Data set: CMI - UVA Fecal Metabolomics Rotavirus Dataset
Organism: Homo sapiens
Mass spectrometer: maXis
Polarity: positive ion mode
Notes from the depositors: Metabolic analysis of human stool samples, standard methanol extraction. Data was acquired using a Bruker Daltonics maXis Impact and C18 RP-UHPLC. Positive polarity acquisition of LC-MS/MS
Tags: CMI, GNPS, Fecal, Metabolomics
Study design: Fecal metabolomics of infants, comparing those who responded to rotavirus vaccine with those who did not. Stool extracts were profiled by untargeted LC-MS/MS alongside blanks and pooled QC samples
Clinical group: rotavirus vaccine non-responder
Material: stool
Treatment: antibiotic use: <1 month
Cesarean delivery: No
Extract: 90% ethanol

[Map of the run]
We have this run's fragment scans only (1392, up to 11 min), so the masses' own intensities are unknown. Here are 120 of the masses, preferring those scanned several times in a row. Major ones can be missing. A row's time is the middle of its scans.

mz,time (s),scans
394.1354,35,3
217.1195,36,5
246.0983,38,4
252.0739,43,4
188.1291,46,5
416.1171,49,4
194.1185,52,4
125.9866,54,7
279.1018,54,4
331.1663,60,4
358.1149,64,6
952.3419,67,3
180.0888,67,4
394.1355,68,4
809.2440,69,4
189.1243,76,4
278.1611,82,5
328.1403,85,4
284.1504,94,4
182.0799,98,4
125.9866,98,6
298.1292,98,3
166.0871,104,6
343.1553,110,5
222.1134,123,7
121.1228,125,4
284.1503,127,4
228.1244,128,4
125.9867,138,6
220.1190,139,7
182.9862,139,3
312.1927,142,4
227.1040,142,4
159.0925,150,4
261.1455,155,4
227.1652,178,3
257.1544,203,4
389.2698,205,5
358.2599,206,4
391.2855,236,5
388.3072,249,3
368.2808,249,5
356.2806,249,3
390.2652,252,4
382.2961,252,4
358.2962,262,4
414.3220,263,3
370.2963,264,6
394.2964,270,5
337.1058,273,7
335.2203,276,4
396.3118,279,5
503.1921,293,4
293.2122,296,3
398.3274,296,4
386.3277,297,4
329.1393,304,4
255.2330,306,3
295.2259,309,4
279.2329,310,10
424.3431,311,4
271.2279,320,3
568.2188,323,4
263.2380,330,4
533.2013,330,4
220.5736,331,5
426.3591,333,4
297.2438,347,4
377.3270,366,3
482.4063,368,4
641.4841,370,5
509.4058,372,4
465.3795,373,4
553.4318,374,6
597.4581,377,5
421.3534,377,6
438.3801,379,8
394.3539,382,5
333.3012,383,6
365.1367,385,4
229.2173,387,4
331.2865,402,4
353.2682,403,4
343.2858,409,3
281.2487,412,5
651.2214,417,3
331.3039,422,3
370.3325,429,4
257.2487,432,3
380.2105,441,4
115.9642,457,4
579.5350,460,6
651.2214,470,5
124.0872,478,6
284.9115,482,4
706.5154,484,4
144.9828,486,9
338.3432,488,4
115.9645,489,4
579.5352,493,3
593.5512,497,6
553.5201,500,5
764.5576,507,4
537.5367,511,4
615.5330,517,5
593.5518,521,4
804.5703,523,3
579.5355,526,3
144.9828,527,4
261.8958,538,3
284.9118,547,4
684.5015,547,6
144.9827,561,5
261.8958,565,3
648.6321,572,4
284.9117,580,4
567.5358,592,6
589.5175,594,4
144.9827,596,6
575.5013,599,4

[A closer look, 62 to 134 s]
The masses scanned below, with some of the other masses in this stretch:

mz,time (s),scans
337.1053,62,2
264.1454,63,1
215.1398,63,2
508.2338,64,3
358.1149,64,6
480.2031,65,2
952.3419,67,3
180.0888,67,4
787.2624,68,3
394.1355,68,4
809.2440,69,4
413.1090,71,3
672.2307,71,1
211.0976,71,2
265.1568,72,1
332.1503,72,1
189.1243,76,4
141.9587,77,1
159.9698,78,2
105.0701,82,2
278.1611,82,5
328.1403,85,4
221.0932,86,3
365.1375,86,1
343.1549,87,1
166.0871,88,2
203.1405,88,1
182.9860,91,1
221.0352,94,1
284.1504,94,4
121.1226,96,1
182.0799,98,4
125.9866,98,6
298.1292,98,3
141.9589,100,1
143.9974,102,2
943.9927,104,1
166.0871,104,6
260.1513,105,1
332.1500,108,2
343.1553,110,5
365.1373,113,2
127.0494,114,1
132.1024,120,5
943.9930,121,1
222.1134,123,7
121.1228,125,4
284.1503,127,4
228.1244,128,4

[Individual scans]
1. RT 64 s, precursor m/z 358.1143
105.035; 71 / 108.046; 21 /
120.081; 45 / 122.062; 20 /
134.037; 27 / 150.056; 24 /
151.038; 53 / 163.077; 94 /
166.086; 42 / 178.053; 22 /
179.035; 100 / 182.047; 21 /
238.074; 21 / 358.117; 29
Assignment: Best ion formula, uncertain: C15H20NO9+. A better scan would help confirm this.

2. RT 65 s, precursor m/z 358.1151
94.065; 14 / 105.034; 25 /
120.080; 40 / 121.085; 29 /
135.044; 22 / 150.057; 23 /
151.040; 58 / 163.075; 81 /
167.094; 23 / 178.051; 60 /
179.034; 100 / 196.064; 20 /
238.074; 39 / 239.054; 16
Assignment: Best ion formula, uncertain: C15H20NO9+. Estimated probability 0.84.
Annotated peaks:
- 105.034 = C7H5O+
- 135.044 = C8H7O2+
- 151.040 = C8H7O3+
- 163.075 = C10H11O2+
- 167.094 = C9H13NO2+•
- 178.051 = C9H8NO3+
- 179.034 = C9H7O4+

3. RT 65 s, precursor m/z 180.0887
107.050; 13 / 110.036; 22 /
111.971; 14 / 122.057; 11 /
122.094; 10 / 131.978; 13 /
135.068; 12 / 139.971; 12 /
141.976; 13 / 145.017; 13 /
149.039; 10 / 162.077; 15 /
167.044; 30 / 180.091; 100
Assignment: Losses from the precursor: H2O to 162.077, CH3NO to 135.068. Low-mass fragments fit 107.050 C7H7O+. No formula scored well. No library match.

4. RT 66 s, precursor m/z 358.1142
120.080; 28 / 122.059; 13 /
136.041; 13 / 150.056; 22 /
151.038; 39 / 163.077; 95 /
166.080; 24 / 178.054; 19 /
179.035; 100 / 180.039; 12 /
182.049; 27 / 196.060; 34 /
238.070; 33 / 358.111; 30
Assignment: Best ion formula, uncertain: C15H20NO9+. Estimated probability 0.77.
Annotated peaks:
- 136.041 = C7H6NO2+
- 150.056 = C8H8NO2+
- 163.077 = C10H11O2+
- 179.035 = C9H7O4+
- 358.111 = C15H20NO9+ (precursor)

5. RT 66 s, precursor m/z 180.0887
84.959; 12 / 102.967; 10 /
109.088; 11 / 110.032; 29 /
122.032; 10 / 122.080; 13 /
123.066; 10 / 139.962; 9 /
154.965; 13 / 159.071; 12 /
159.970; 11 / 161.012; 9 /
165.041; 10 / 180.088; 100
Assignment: Best ion formula, uncertain: C7H10N5O+. The call may need more than this one scan.

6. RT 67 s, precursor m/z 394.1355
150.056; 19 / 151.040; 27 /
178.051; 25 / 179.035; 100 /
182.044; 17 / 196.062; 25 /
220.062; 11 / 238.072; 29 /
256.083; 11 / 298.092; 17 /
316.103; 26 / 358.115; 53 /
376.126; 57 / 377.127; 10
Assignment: Ion C15H24NO11+, likely [M+H]+ of C15H23NO11; structure open. Estimated probability 0.99.
Structure candidates for C15H23NO11 [M+H]+, most likely first:
- CC(=O)NC1C(O)CC(O)(C(=O)O)OC1C(OC(C)=O)C(O)COC(C)=O, p=0.15
- CC(=O)NC1C(O)CC(O)(C(=O)O)OC1C(O)C(COC(C)=O)OC(C)=O, p=0.07
- CC(=O)NC(C(O)CC(=O)C(=O)O)C(O)C(OC(C)=O)C(O)COC(C)=O, p=0.04
- other, p=0.74
Annotated peaks:
- 150.056 = C8H8NO2+
- 151.040 = C8H7O3+
- 178.051 = C9H8NO3+
- 179.035 = C9H7O4+
- 182.044 = C8H8NO4+
- 196.062 = C9H10NO4+
- 256.083 = C11H14NO6+
- 298.092 = C13H16NO7+
- 316.103 = C13H18NO8+ (loss of C2H6O3)
- 358.115 = C15H20NO9+ (loss of 2 H2O)
- 376.126 = C15H22NO10+ (loss of H2O)

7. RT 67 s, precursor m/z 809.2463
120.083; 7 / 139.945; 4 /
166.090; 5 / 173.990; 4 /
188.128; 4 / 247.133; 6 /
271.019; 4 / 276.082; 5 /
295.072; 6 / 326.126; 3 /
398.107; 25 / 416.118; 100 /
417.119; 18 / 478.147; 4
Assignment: Appears at about the same time as scan 6, and together they fit one molecule, C15H23NO11, as [M+H]+ there and [2M+Na]+ here. So this ion is probably C30H46N2NaO22+.
Annotated peaks:
- 247.133 = C15H19O3+
- 295.072 = C16H11N2O4+
- 398.107 = C15H21NNaO10+
- 416.118 = C15H23NNaO11+

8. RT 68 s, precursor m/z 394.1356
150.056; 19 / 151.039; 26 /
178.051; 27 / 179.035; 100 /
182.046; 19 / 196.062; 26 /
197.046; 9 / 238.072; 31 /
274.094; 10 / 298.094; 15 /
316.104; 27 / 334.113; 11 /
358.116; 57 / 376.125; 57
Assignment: Ion C15H24NO11+, likely [M+H]+ of C15H23NO11; structure open. Estimated probability 0.99.
Structure candidates for C15H23NO11 [M+H]+, most likely first:
- CC(=O)NC1C(O)CC(O)(C(=O)O)OC1C(OC(C)=O)C(O)COC(C)=O, p=0.15
- CC(=O)NC1C(O)CC(O)(C(=O)O)OC1C(O)C(COC(C)=O)OC(C)=O, p=0.07
- CC(=O)NC(C(O)CC(=O)C(=O)O)C(O)C(OC(C)=O)C(O)COC(C)=O, p=0.04
- other, p=0.74
Annotated peaks:
- 150.056 = C8H8NO2+
- 151.039 = C8H7O3+
- 178.051 = C9H8NO3+
- 179.035 = C9H7O4+
- 182.046 = C8H8NO4+
- 196.062 = C9H10NO4+
- 197.046 = C9H9O5+
- 274.094 = C11H16NO7+
- 298.094 = C13H16NO7+
- 316.104 = C13H18NO8+ (loss of C2H6O3)
- 334.113 = C13H20NO9+ (loss of C2H4O2)
- 358.116 = C15H20NO9+ (loss of 2 H2O)
- 376.125 = C15H22NO10+ (loss of H2O)

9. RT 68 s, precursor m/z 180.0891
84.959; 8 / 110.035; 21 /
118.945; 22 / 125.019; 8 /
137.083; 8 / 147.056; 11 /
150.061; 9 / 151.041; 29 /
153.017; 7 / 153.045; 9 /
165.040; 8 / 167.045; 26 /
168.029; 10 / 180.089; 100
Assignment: Losses from the precursor: HNCO to 137.083. Low-mass fragments fit 110.035 C4H4N3O+. No formula scored well. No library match.

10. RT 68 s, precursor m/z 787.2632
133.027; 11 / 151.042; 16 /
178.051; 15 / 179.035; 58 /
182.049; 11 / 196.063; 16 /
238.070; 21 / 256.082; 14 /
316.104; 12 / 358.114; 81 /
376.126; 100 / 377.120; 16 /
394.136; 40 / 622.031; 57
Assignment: Comes out with scan 6, and the two masses fit one molecule, C15H23NO11, as [M+H]+ there and [2M+H]+ here. So this ion is probably C30H47N2O22+.
Annotated peaks:
- 178.051 = C9H8NO3+
- 179.035 = C9H7O4+
- 196.063 = C12H8N2O+•
- 256.082 = C11H14NO6+
- 316.104 = C13H18NO8+
- 358.114 = C15H20NO9+
- 376.126 = C15H22NO10+
- 394.136 = C15H24NO11+

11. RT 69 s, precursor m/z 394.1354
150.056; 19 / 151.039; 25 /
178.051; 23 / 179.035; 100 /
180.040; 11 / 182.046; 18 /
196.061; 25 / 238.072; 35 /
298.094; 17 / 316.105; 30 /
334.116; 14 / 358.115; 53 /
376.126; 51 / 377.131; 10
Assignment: Ion C15H24NO11+, likely [M+H]+ of C15H23NO11; structure open. Estimated probability 0.99.
Structure candidates for C15H23NO11 [M+H]+, most likely first:
- CC(=O)NC1C(O)CC(O)(C(=O)O)OC1C(OC(C)=O)C(O)COC(C)=O, p=0.15
- CC(=O)NC1C(O)CC(O)(C(=O)O)OC1C(O)C(COC(C)=O)OC(C)=O, p=0.07
- CC(=O)NC(C(O)CC(=O)C(=O)O)C(O)C(OC(C)=O)C(O)COC(C)=O, p=0.04
- other, p=0.74
Annotated peaks:
- 150.056 = C8H8NO2+
- 151.039 = C8H7O3+
- 178.051 = C9H8NO3+
- 179.035 = C9H7O4+
- 182.046 = C8H8NO4+
- 196.061 = C9H10NO4+
- 298.094 = C13H16NO7+
- 316.105 = C13H18NO8+ (loss of C2H6O3)
- 334.116 = C13H20NO9+ (loss of C2H4O2)
- 358.115 = C15H20NO9+ (loss of 2 H2O)
- 376.126 = C15H22NO10+ (loss of H2O)

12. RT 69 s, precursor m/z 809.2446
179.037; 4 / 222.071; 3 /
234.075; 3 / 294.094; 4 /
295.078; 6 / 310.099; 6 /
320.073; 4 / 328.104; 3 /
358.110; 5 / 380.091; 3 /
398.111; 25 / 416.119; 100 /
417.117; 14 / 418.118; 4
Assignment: Elutes with scan 6, and together they fit one molecule, C15H23NO11, as [M+H]+ there and [2M+Na]+ here. So this ion is probably C30H46N2NaO22+.
Annotated peaks:
- 295.078 = C9H15N2O9+
- 358.110 = C22H16NO4+
- 398.111 = C17H20NO10+

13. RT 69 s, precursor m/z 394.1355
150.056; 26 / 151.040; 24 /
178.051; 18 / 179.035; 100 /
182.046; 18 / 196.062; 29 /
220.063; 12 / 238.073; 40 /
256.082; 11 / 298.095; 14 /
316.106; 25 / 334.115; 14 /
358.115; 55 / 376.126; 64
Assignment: Tentatively CC(=O)NC1C(O)CC(O)(C(=O)O)OC1C(OC(C)=O)C(O)COC(C)=O or a related isomer (C15H23NO11, [M+H]+). Estimated probability 0.51.
Structure candidates for C15H23NO11 [M+H]+, most likely first:
- CC(=O)NC1C(O)CC(O)(C(=O)O)OC1C(OC(C)=O)C(O)COC(C)=O, p=0.20
- CC(=O)NC1C(O)CC(O)(C(=O)O)OC1C(O)C(COC(C)=O)OC(C)=O, p=0.14
- CC(=O)NC(C(O)CC(=O)C(=O)O)C(O)C(OC(C)=O)C(O)COC(C)=O, p=0.06
- CC(=O)NC(C(O)CC(=O)C(=O)O)C(O)C(O)C(COC(C)=O)OC(C)=O, p=0.04
- other, p=0.56
Annotated peaks:
- 150.056 = C8H8NO2+
- 151.040 = C8H7O3+
- 178.051 = C9H8NO3+
- 179.035 = C9H7O4+
- 182.046 = C8H8NO4+
- 256.082 = C11H14NO6+
- 334.115 = C13H20NO9+ (loss of C2H4O2)
- 358.115 = C15H20NO9+ (loss of 2 H2O)
- 376.126 = C15H22NO10+ (loss of H2O)

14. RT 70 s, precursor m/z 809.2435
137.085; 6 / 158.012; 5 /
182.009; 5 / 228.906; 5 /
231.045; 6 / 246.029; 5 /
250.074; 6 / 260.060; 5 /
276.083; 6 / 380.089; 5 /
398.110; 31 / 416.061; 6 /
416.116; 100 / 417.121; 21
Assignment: Comes out with scan 13, and together they fit one molecule, C15H23NO11, as [M+H]+ there and [2M+Na]+ here. So this ion is probably C30H46N2NaO22+.
Annotated peaks:
- 182.009 = C7H4NO5+
- 398.110 = C17H20NO10+

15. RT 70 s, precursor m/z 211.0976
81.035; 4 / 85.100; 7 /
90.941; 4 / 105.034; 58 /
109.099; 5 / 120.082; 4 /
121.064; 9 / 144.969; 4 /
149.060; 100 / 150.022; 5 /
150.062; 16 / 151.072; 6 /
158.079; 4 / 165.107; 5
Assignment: Likely 2-(2-Hydroxyethoxy)ethyl benzoate, O=C(OCCOCCO)c1ccccc1 (C11H14O4, [M+H]+). A better scan would help confirm this. Estimated probability 0.77.
Structure candidates for C11H14O4 [M+H]+, most likely first:
- 2-(2-Hydroxyethoxy)ethyl benzoate, O=C(OCCOCCO)c1ccccc1, p=0.77
- other, p=0.23
Annotated peaks:
- 105.034 = C7H5O+ benzoyl
- 149.060 = C9H9O2+ (*CCOC(=O)c1ccccc1)

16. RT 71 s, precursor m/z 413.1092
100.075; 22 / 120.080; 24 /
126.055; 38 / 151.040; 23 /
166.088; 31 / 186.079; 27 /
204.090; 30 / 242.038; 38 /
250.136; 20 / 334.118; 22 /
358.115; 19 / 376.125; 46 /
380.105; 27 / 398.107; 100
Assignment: Low-mass fragments fit 126.055 C6H8NO2+. No formula scored well. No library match.

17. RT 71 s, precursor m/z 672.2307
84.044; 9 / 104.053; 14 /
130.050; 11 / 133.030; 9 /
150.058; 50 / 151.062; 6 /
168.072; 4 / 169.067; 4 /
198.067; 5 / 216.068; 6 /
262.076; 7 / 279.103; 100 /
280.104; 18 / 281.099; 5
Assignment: Low-mass fragments fit 130.050 C5H8NO3+, 84.044 C4H6NO+. No formula scored well. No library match.

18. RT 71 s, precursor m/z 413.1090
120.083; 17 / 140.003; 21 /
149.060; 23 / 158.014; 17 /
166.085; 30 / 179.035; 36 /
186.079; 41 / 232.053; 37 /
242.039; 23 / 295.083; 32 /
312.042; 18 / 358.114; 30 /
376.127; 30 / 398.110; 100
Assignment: No formula scored well. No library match.

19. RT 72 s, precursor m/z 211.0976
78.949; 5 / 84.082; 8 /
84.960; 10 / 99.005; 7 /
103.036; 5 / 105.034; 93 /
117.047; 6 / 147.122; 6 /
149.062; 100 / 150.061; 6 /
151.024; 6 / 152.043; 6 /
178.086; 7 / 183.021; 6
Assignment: Best ion formula, uncertain: C11H15O4+. Some main peaks are unassigned, so the spectrum may be mixed.

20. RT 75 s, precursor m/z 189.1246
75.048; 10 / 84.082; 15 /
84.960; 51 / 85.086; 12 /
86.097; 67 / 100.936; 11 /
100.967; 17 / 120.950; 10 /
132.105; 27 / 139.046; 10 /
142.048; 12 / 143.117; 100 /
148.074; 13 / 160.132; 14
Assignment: Ion C8H17N2O3+, likely [M+H]+ of C8H16N2O3; structure open. Some main peaks are unassigned, so the spectrum may be mixed.

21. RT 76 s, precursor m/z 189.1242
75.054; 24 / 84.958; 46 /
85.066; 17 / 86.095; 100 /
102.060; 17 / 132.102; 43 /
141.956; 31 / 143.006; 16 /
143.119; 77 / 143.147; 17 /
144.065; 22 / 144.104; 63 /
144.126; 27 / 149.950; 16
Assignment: Ion C8H17N2O3+, likely [M+H]+ of C8H16N2O3; structure open. Some main peaks are unassigned, so the spectrum may be mixed.

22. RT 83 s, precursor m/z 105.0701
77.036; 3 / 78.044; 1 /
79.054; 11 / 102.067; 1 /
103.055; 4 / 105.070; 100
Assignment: The ion is C8H9+. Estimated probability 0.99.
Annotated peaks:
- 79.054 = C6H7+ (loss of C2H2)
- 105.070 = C8H9+ (precursor)

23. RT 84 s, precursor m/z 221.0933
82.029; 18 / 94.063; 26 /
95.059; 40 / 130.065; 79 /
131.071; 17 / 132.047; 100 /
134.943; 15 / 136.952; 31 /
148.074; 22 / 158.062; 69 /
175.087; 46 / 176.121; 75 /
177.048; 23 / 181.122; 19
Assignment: Best ion formula, uncertain: C11H13N2O3+. A better scan would help confirm this. Some main peaks are unassigned, so the spectrum may be mixed.

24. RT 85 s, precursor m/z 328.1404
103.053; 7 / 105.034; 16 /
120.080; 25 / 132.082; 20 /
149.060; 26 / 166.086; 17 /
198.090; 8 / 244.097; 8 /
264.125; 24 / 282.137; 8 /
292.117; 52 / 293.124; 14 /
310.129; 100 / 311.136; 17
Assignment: Ion C15H22NO7+, likely [M+H]+ of C15H21NO7; structure open. Estimated probability 0.76.
Annotated peaks:
- 105.034 = C7H5O+
- 132.082 = C9H10N+
- 149.060 = C9H9O2+
- 166.086 = C9H12NO2+
- 244.097 = C14H14NO3+
- 264.125 = C14H18NO4+ (loss of CH2O2 + H2O)
- 292.117 = C15H18NO5+ (loss of 2 H2O)
- 310.129 = C15H20NO6+ (loss of H2O)
- 311.136 = C15H21NO6+•

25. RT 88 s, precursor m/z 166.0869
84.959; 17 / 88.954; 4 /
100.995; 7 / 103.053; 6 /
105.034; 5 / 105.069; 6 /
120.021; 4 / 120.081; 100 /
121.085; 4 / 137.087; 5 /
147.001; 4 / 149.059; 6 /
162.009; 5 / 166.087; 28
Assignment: The ion is C9H12NO2+. Estimated probability 1.00.
Structure candidates, most likely first:
- Cinnamic acid, O=C(O)C=Cc1ccccc1 as [M+NH4]+, p=0.26
- Phenylalanine, NC(Cc1ccccc1)C(=O)O as [M+H]+, p=0.14
- other, p=0.60
Annotated peaks:
- 105.034 = C7H5O+ (loss of C2H7NO)
- 105.069 = C8H9+ (loss of CH3NO2)
- 120.081 = C8H10N+ (loss of CH2O2)
- 166.087 = C9H12NO2+ (precursor)

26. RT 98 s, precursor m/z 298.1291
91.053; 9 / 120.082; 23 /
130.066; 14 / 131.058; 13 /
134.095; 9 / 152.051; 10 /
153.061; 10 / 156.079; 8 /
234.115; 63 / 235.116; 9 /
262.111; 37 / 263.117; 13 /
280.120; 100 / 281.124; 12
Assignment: The ion is C14H20NO6+. Estimated probability 0.98.
Annotated peaks:
- 120.082 = C8H10N+
- 130.066 = C9H8N+
- 280.120 = C14H18NO5+ (loss of H2O)

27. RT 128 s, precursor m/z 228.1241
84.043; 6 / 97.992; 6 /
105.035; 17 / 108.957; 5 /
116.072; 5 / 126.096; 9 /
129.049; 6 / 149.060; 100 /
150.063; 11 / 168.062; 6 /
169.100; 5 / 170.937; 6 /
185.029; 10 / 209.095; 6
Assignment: The ion is C11H18NO4+. Estimated probability 0.94.
Annotated peaks:
- 116.072 = C5H10NO2+
- 149.060 = C9H9O2+

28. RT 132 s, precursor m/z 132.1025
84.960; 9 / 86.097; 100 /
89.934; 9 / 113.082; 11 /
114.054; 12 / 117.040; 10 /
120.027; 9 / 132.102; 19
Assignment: Ion C6H14NO2+, likely [M+H]+ of C6H13NO2; structure open. Estimated probability 0.99. Likely class: Carboxylic acids and derivatives.
Structure candidates for C6H13NO2 [M+H]+, most likely first:
- Isoleucine, CCC(C)C(N)C(=O)O, p=0.18
- Leucine, CC(C)CC(N)C(=O)O, p=0.06
- other, p=0.76
Annotated peaks:
- 86.097 = C5H12N+ (loss of CH2O2)
- 132.102 = C6H14NO2+ (precursor)

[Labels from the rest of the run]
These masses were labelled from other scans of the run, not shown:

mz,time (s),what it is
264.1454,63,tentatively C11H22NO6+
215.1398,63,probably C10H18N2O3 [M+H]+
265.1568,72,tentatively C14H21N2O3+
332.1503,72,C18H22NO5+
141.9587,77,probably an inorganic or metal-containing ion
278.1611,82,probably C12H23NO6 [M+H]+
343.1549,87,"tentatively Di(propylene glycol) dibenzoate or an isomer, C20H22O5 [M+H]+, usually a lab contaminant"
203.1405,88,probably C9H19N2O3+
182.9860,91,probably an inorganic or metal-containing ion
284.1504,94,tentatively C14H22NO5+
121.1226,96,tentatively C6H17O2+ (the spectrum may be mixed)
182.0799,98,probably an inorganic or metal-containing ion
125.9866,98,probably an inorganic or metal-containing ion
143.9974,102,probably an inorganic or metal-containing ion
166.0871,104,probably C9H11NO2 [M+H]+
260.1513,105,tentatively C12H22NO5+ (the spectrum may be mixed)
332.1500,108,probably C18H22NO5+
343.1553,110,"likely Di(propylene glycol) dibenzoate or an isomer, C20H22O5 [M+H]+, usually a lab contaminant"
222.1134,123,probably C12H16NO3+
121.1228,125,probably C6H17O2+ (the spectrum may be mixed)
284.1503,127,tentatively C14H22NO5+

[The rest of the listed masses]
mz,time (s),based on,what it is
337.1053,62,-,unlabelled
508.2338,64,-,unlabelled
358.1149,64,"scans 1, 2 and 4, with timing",probably [M+H-2H2O]+ of the molecule that gives 394.1355 (C15H23NO11)
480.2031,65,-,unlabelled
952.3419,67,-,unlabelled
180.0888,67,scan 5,tentatively C7H10N5O+
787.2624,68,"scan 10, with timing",probably [2M+H]+ of the molecule that gives 394.1355 (C15H23NO11)
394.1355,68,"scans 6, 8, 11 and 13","tentatively CC(=O)NC1C(O)CC(O)(C(=O)O)OC1C(OC(C)=O)C(O)COC(C)=O or an isomer, C15H23NO11 [M+H]+"
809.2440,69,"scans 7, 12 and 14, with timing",probably [2M+Na]+ of the molecule that gives 394.1355 (C15H23NO11)
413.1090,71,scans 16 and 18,unlabelled
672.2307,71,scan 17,unlabelled
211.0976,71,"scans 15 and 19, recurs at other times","likely 2-(2-Hydroxyethoxy)ethyl benzoate, C11H14O4 [M+H]+, usually a lab contaminant (perhaps background, or a peak's tail)"
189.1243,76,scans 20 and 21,probably C8H16N2O3 [M+H]+ (the spectrum may be mixed)
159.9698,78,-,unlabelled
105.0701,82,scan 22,C8H9+
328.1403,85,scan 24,probably C15H21NO7 [M+H]+
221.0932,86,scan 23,tentatively C11H13N2O3+ (the spectrum may be mixed)
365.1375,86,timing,"probably [M+Na]+ of the molecule that gives 343.1549 (tentatively Di(propylene glycol) dibenzoate or an isomer), usually a lab contaminant"
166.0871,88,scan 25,C9H12NO2+
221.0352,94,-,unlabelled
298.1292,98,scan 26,C14H20NO6+
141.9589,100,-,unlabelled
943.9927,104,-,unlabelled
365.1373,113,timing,"probably [M+Na]+ of the molecule that gives 343.1553 (likely Di(propylene glycol) dibenzoate or an isomer), usually a lab contaminant"
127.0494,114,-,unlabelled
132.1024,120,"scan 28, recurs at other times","probably C6H13NO2 [M+H]+ (perhaps background, or a peak's tail)"
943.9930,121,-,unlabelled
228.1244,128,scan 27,C11H18NO4+

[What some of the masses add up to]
- At 68 s, 4 masses probably come from one molecule, tentatively CC(=O)NC1C(O)CC(O)(C(=O)O)OC1C(OC(C)=O)C(O)COC(C)=O or an isomer (C15H23NO11): 394.1355 [M+H]+, 358.1149 [M+H-2H2O]+, 787.2624 [2M+H]+ and 809.2440 [2M+Na]+.
- At 87 s, 2 masses probably come from one molecule, tentatively Di(propylene glycol) dibenzoate or an isomer (C20H22O5), usually a lab contaminant: 343.1549 [M+H]+ and 365.1375 [M+Na]+.
- At 110 s, 2 masses probably come from one molecule, likely Di(propylene glycol) dibenzoate or an isomer (C20H22O5), usually a lab contaminant: 343.1553 [M+H]+ and 365.1373 [M+Na]+.